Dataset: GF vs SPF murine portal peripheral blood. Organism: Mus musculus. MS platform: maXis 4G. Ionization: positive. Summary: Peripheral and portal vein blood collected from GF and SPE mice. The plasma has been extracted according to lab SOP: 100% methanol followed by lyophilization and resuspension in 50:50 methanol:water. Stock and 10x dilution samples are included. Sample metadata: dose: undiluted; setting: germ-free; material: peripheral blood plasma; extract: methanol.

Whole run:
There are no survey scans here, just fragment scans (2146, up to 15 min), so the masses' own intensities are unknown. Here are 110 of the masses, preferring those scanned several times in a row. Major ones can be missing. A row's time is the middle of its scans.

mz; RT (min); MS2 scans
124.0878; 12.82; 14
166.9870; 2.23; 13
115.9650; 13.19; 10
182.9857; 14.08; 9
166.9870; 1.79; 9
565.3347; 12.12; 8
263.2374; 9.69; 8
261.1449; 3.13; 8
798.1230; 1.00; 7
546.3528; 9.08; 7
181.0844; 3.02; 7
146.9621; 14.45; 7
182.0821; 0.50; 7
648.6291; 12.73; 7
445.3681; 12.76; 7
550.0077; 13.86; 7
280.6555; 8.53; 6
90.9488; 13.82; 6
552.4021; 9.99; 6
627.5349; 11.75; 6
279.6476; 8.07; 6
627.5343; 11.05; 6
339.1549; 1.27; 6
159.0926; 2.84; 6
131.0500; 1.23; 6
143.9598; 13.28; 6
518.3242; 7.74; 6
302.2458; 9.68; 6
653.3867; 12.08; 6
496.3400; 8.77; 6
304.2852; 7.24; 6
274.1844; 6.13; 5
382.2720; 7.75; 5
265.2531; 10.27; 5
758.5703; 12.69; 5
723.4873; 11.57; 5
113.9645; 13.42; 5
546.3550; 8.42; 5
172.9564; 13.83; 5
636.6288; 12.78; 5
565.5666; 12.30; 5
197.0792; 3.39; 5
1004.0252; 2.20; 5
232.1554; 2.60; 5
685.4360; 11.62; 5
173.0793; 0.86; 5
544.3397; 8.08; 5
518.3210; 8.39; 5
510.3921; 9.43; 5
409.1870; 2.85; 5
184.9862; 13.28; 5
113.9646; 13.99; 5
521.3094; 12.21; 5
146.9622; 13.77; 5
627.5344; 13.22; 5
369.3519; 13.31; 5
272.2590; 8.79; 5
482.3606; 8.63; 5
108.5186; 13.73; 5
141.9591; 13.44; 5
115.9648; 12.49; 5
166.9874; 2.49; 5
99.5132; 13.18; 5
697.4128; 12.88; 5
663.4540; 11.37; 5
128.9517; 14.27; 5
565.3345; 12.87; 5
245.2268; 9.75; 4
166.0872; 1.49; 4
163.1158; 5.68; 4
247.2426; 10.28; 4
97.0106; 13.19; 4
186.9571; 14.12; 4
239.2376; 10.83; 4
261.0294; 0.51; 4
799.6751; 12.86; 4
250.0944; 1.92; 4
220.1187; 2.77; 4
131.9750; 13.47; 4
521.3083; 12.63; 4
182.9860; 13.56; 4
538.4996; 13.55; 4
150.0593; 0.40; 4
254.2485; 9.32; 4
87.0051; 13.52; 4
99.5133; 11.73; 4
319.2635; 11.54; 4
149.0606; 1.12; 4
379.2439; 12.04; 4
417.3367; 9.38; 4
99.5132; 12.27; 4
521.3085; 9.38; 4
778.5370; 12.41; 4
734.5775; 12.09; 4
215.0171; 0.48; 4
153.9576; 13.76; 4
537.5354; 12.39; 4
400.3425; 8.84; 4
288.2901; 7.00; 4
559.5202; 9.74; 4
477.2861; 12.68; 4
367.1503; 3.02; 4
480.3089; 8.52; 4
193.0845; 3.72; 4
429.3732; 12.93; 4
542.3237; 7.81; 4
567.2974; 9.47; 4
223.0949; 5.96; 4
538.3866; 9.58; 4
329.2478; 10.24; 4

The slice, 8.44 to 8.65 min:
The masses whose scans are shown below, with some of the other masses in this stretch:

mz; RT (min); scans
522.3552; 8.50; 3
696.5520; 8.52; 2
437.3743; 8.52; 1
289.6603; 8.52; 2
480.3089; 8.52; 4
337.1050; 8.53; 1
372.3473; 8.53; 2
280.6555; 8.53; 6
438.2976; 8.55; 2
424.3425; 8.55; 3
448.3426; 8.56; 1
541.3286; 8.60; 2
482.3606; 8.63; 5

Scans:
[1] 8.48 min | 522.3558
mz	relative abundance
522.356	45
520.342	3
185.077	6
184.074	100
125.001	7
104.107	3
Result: LPC 18:1, C26H52NO7P, [M+H]+; lysophosphatidylcholine by its class-specific fragments.
Peaks: m/z 125.001 C2H6O4P+; m/z 184.074 C5H15NO4P+; m/z 522.356 C26H53NO7P+ precursor

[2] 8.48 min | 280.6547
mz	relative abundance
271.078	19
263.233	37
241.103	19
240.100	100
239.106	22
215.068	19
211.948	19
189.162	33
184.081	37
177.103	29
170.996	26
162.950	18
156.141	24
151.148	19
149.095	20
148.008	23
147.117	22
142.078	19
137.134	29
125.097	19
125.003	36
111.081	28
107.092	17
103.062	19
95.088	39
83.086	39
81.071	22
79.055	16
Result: Likely inorganic or metal-containing ion. A better scan would help confirm this. Confidence 0.78.

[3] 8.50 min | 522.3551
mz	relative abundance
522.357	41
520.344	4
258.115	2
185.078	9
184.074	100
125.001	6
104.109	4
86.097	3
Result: [M+H]+ of LPC 18:1, C26H52NO7P (rule-based lipid annotation).
Peaks: m/z 125.001 C2H6O4P+; m/z 184.074 C5H15NO4P+; m/z 522.357 C26H53NO7P+ precursor

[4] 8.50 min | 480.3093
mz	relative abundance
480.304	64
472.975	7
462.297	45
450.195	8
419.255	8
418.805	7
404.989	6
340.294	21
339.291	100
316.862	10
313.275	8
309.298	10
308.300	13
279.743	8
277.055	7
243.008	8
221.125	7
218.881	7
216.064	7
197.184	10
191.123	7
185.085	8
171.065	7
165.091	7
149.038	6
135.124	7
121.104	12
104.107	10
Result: Lipid: LPE 18:1 (C23H46NO7P, [M+H]+).
Peaks: m/z 149.038 C5H10O3P+; m/z 165.091 C10H13O2+; m/z 171.065 C8H11O4+; m/z 216.064 C5H15NO6P+; m/z 313.275 C19H37O3+ loss of C4H10NO4P; m/z 339.291 C21H39O3+ loss of C2H8NO4P; m/z 419.255 C21H40O6P+ loss of C2H7NO; m/z 462.297 C23H45NO6P+ loss of H2O

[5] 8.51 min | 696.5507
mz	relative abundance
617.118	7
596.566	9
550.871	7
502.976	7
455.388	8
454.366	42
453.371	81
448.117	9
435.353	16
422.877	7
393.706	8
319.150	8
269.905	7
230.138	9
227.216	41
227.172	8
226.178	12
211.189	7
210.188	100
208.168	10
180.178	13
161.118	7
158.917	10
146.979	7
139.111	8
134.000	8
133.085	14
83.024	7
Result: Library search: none. No formula scored well. Low-mass fragments fit 83.024 C3H3N2O+.

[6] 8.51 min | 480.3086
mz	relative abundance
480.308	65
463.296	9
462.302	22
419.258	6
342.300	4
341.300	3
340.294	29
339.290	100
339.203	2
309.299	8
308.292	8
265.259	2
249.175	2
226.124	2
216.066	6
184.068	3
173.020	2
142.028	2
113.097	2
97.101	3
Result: lysophosphatidylethanolamine; LPE 18:1; C23H46NO7P; [M+H]+.
Peaks: m/z 339.290 C21H39O3+ loss of C2H8NO4P; m/z 419.258 C21H40O6P+ loss of C2H7NO; m/z 462.302 C23H45NO6P+ loss of H2O; m/z 480.308 C23H47NO7P+ precursor

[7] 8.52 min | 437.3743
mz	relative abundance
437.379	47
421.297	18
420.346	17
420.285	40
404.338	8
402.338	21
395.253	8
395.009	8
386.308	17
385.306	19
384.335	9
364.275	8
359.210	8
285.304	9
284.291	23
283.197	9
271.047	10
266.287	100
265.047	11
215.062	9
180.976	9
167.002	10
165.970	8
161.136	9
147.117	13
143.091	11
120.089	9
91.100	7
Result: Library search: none. No formula scored well. Losses from the precursor: H2O + NH3 to 402.338. Low-mass fragments fit 147.117 C11H15+.

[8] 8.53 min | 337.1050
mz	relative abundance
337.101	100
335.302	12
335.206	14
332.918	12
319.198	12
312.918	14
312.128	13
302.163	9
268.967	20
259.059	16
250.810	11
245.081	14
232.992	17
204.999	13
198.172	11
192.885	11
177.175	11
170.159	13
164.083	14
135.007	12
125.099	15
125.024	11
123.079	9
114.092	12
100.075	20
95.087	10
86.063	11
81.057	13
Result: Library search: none. No formula scored well. Losses from the precursor: C6H6 to 259.059. Low-mass fragments fit 95.087 C7H11+.

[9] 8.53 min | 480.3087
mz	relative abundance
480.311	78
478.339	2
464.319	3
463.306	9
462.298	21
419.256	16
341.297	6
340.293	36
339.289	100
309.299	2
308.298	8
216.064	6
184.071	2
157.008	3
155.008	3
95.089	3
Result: Lipid: LPE 18:1 (C23H46NO7P, [M+H]+). The chain is known only by its carbons and double bonds.
Peaks: m/z 216.064 C5H15NO6P+; m/z 308.298 C20H38NO+ loss of C3H9O6P; m/z 339.289 C21H39O3+ loss of C2H8NO4P; m/z 419.256 C21H40O6P+ loss of C2H7NO; m/z 462.298 C23H45NO6P+ loss of H2O; m/z 480.311 C23H47NO7P+ precursor

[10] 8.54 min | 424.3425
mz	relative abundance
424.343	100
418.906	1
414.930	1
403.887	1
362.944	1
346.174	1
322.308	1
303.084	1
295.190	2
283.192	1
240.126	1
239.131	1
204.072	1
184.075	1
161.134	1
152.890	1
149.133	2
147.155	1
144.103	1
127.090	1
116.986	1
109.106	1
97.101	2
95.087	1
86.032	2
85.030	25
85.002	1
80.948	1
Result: Composition C25H46NO4+; not identified further. Confidence 0.94. Likely class: Fatty Acyls.
Peaks: m/z 85.030 C4H5O2+; m/z 95.087 C7H11+; m/z 97.101 C7H13+; m/z 144.103 C7H14NO2+; m/z 149.133 C11H17+; m/z 295.190 C17H27O4+ loss of C8H19N; m/z 424.343 C25H46NO4+ precursor

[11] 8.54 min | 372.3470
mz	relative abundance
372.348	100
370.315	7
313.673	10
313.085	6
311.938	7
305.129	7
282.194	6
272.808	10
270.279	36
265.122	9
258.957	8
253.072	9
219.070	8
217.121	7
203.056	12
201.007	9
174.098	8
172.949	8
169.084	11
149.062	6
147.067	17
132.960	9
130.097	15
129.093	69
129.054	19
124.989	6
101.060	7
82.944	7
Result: Best ion formula, uncertain: C22H46NO3+.

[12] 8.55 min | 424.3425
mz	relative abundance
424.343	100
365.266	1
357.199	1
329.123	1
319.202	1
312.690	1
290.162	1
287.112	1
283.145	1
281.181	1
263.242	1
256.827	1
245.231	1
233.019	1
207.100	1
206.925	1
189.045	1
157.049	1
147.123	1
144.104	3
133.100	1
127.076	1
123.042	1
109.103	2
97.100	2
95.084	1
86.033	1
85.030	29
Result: Fragments are those of a acylcarnitine. Mass fits CAR 18:2, C25H45NO4, as [M+H]+. The chain is known only by its carbons and double bonds.
Peaks: m/z 85.030 C4H5O2+; m/z 109.103 C8H13+; m/z 144.104 C7H14NO2+; m/z 424.343 C25H46NO4+ precursor

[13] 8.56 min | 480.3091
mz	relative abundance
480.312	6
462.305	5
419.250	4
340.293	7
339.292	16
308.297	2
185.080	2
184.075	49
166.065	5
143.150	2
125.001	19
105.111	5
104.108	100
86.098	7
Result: Composition C23H47NO7P+; not identified further. Confidence 1.00. Likely class: Glycerophospholipids.
Peaks: m/z 86.098 C5H12N+; m/z 104.108 C5H14NO+; m/z 125.001 C2H6O4P+; m/z 166.065 C12H8N+; m/z 184.075 C5H15NO4P+; m/z 339.292 C21H39O3+ loss of C2H8NO4P; m/z 480.312 C23H47NO7P+ precursor

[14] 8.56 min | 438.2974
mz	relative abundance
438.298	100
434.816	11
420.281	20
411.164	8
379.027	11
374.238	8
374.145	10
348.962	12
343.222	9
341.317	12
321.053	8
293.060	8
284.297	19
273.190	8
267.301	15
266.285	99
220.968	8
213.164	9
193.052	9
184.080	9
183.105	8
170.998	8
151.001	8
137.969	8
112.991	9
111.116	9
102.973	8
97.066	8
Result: A weak lead: LPE O-16:1, C21H44NO6P, [M+H]+. A better scan would help confirm this. Confidence 0.53.
Peaks: m/z 97.066 C6H9O+; m/z 111.116 C8H15+; m/z 213.164 C16H21+; m/z 266.285 C18H36N+ loss of C3H9O6P; m/z 284.297 C18H38NO+ loss of C3H7O5P; m/z 438.298 C21H45NO6P+ precursor

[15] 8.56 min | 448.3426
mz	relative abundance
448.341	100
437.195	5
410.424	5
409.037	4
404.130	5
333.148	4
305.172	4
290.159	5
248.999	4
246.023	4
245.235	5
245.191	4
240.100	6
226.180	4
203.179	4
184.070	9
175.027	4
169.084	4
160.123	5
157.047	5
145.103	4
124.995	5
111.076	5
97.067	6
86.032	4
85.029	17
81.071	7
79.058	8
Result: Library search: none. No formula scored well. Low-mass fragments fit 85.029 C4H5O2+, 81.071 C6H9+.

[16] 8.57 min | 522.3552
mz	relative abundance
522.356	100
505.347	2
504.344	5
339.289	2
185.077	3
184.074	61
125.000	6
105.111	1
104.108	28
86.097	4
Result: lysophosphatidylcholine; LPC 18:1; C26H52NO7P; [M+H]+. Double-bond position and branching are not determined.
Peaks: m/z 86.097 C5H12N+; m/z 104.108 C5H14NO+; m/z 125.000 C2H6O4P+; m/z 184.074 C5H15NO4P+; m/z 339.289 C21H39O3+ loss of C5H14NO4P; m/z 504.344 C26H51NO6P+ loss of H2O; m/z 522.356 C26H53NO7P+ precursor

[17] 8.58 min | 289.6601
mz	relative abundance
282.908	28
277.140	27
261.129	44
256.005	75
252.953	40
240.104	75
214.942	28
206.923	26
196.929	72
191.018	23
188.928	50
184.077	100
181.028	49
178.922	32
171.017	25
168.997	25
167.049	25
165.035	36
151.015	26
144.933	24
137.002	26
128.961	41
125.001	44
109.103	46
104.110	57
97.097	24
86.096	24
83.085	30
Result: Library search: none. No formula scored well. Low-mass fragments fit 86.096 C5H12N+, 83.085 C6H11+.

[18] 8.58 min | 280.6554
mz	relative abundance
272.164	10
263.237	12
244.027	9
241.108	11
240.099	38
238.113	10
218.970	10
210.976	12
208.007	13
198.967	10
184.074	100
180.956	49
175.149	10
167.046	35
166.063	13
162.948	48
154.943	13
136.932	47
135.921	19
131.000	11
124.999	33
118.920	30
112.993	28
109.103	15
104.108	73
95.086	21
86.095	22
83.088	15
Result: Likely inorganic or metal-containing ion. Confidence 0.80.

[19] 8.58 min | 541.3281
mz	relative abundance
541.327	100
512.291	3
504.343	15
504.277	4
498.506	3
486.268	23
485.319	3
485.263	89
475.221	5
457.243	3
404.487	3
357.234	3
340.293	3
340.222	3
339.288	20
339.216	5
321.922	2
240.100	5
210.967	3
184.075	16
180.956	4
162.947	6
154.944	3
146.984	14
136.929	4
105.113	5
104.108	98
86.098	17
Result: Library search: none. No formula scored well. Low-mass fragments fit 104.108 C5H14NO+, 86.098 C5H12N+.

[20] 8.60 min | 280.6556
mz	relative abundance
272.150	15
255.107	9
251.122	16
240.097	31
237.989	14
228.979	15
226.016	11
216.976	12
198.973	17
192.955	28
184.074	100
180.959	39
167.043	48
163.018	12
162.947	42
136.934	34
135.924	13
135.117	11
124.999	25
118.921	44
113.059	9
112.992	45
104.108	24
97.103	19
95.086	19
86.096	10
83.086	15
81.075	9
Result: Likely inorganic or metal-containing ion. A better scan would help confirm this. Confidence 0.78.

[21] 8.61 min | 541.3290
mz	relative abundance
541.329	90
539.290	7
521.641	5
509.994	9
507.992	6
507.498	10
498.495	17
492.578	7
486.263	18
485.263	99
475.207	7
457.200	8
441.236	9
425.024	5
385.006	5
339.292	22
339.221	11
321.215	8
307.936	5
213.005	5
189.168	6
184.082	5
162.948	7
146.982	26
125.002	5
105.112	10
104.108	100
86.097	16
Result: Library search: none. No formula scored well. Low-mass fragments fit 104.108 C5H14NO+, 86.097 C5H12N+.

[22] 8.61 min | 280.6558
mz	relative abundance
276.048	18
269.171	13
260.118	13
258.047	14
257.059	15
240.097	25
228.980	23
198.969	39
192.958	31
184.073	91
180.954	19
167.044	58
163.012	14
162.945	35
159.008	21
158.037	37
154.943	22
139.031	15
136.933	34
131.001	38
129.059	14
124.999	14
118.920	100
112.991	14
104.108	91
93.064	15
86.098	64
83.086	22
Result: Likely inorganic or metal-containing ion. A better scan would help confirm this. Confidence 0.78.

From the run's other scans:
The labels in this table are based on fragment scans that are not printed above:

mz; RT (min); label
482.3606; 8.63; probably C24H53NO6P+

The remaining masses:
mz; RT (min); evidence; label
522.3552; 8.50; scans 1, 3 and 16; LPC 18:1, C26H52NO7P [M+H]+
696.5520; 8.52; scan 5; unlabelled
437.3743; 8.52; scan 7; unlabelled
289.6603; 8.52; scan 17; unlabelled
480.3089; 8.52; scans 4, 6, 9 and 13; LPE 18:1, C23H46NO7P [M+H]+
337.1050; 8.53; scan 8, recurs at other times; unlabelled (perhaps background, or a peak's tail)
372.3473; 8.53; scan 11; tentatively C22H46NO3+
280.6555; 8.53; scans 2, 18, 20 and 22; probably an inorganic or metal-containing ion
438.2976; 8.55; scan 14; tentatively LPE O-16:1, C21H44NO6P [M+H]+
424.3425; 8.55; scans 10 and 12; CAR 18:2, C25H45NO4 [M+H]+
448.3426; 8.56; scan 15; unlabelled
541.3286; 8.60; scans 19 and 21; unlabelled